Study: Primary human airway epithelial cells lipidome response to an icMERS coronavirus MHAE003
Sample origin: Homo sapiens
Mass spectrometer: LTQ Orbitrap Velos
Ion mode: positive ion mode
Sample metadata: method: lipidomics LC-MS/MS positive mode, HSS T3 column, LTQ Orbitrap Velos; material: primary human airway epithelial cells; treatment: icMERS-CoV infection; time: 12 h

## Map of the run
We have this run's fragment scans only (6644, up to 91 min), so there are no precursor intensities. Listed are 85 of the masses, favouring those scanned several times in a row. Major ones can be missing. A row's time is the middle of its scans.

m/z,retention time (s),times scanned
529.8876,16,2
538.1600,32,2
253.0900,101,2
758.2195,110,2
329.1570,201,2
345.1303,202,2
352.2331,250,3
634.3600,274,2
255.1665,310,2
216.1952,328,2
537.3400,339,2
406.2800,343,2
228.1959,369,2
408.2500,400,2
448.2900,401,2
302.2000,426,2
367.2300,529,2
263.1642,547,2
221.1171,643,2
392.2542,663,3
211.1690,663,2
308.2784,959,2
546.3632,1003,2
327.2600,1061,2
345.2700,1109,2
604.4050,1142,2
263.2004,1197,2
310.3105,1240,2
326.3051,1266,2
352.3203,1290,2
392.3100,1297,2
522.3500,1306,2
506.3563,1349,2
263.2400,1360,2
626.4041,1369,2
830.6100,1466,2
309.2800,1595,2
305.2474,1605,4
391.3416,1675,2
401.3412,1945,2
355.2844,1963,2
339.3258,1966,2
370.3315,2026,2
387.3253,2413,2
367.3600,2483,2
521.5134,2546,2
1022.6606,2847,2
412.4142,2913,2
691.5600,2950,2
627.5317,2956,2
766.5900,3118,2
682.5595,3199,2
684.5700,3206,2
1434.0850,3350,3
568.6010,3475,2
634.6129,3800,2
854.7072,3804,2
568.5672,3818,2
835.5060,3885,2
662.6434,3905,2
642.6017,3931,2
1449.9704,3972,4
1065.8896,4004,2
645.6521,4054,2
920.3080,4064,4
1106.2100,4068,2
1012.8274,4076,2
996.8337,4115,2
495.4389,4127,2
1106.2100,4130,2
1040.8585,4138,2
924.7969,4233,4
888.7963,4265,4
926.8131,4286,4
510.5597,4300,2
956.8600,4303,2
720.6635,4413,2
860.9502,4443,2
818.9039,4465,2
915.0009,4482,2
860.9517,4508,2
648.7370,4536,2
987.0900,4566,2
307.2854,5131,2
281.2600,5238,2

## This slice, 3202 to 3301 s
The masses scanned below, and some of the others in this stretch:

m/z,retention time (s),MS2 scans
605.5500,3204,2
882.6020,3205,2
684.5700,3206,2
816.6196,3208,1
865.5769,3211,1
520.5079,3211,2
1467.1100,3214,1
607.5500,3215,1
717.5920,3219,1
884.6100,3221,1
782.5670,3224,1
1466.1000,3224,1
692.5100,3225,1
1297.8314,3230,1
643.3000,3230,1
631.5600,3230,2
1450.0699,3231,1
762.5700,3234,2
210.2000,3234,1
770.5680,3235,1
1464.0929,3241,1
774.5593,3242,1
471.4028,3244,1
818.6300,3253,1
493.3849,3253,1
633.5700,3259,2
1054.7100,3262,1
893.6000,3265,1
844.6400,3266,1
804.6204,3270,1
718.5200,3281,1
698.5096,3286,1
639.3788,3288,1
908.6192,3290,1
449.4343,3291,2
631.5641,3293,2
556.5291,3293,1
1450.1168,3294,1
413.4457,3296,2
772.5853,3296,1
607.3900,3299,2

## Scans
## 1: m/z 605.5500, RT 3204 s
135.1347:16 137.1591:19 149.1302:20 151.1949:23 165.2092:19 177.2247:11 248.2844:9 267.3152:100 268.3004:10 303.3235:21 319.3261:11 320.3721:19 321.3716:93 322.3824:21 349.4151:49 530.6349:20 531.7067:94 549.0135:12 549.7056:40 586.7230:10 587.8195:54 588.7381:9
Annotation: Ion formula probably C39H73O4+.

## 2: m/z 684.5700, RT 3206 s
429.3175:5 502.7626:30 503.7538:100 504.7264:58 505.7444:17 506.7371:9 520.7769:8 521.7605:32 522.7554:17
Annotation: Likely inorganic or metal-containing ion. Confidence 0.65.

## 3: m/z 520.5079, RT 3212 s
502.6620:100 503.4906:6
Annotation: Ion formula probably C34H66NO2+. Much of the strong signal is not assigned to this ion.

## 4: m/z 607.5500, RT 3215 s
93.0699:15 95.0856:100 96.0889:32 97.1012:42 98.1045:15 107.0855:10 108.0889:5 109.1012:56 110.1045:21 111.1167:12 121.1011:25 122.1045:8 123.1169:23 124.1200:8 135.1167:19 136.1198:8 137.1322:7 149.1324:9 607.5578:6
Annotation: Small ions: 149.1324 C11H17+, 137.1322 C10H17+, 135.1167 C10H15+, 123.1169 C9H15+, 121.1011 C9H13+, 111.1167 C8H15+, 109.1012 C8H13+, 107.0855 C8H11+, 97.1012 C7H13+, 95.0856 C7H11+, 93.0699 C7H9+. No confident formula. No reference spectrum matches.

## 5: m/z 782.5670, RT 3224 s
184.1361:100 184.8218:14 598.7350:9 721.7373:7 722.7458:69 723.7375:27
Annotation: Ion formula probably C44H81NO8P+. Much of the strong signal is not assigned to this ion.

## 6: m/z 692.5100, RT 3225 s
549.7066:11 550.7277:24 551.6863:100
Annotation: Ion formula probably C40H70NO8+. A better scan would help confirm this. Much of the strong signal is not assigned to this ion.

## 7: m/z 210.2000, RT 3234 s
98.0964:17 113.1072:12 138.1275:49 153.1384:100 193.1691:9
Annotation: No confident formula. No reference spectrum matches.

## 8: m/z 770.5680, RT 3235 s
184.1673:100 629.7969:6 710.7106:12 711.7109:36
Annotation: Ion formula probably C43H81NO8P+. Much of the strong signal is not assigned to this ion.

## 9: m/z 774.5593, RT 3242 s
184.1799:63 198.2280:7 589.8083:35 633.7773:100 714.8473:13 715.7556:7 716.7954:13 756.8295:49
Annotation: Ion formula probably C42H81NO9P+. A better scan would help confirm this. Much of the strong signal is not assigned to this ion.

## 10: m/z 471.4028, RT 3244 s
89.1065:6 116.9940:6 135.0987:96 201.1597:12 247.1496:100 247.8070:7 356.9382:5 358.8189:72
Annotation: Ion formula probably C28H55O5+. A better scan would help confirm this. Much of the strong signal is not assigned to this ion.

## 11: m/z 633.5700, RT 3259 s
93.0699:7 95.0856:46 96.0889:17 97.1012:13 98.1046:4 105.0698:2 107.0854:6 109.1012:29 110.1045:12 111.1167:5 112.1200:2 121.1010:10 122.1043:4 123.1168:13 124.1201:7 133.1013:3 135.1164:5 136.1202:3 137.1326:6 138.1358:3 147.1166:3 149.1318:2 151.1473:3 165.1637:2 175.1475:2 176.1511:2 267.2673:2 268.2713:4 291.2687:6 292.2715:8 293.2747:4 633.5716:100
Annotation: Small ions: 151.1473 C11H19+, 147.1166 C11H15+, 137.1326 C10H17+, 135.1164 C10H15+, 133.1013 C10H13+, 123.1168 C9H15+, 121.1010 C9H13+, 111.1167 C8H15+, 109.1012 C8H13+, 107.0854 C8H11+, 97.1012 C7H13+, 95.0856 C7H11+, 93.0699 C7H9+. No confident formula. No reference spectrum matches.

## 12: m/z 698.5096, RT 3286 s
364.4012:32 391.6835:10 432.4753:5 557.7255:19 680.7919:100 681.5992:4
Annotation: Ion formula probably C39H73NO7P+. Much of the strong signal is not assigned to this ion.

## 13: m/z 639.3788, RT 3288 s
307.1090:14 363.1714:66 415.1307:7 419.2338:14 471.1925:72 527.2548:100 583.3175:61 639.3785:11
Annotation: Neutral losses: C4H8 to 583.3175. Ranked ion formulas (unconfirmed): C38H56O6P+ 0.32. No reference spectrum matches.

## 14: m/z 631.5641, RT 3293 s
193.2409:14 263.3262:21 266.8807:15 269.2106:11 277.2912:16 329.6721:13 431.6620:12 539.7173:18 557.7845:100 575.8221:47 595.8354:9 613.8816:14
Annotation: Composition C41H75O4+; not identified further. A better scan would help confirm this.

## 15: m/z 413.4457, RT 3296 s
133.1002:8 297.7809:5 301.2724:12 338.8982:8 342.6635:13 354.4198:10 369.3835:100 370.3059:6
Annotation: Small ions: 133.1002 C10H13+. Ranked ion formulas (unconfirmed): C26H57N2O+ 0.15. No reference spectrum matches.

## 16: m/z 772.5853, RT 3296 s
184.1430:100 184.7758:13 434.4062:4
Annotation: Ion formula probably C43H83NO8P+. Much of the strong signal is not assigned to this ion.

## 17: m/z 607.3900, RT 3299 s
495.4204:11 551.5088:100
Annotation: Ion formula probably C38H56O4P+. A better scan would help confirm this. Much of the strong signal is not assigned to this ion.

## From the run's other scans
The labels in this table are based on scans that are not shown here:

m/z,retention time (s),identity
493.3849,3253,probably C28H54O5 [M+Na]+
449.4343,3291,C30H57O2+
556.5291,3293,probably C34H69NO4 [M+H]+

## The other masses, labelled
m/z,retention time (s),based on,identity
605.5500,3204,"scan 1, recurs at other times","tentatively C39H73O4+ (perhaps background, or a peak's tail)"
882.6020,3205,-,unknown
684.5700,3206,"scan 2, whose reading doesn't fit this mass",unknown
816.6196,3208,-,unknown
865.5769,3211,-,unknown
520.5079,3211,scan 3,tentatively C34H66NO2+ (the spectrum may be mixed)
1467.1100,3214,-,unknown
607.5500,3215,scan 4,unknown
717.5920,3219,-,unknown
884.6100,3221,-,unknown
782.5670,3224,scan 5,tentatively C44H81NO8P+ (the spectrum may be mixed)
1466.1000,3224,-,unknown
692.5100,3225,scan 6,tentatively C40H70NO8+ (the spectrum may be mixed)
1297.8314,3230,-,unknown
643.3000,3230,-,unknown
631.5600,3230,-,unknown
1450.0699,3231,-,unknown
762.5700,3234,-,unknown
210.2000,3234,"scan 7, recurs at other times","unknown (perhaps background, or a peak's tail)"
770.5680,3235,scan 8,tentatively C43H81NO8P+ (the spectrum may be mixed)
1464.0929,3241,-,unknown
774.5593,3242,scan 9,tentatively C42H81NO9P+ (the spectrum may be mixed)
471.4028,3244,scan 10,tentatively C28H55O5+ (the spectrum may be mixed)
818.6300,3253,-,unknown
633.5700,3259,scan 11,unknown
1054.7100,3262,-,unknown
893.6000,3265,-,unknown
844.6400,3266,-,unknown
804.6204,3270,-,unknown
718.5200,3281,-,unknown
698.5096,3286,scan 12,tentatively C39H73NO7P+ (the spectrum may be mixed)
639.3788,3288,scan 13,unknown
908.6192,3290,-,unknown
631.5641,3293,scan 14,probably C41H75O4+
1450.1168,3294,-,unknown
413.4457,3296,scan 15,unknown
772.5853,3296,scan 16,tentatively C43H83NO8P+ (the spectrum may be mixed)
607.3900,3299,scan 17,tentatively C38H56O4P+ (the spectrum may be mixed)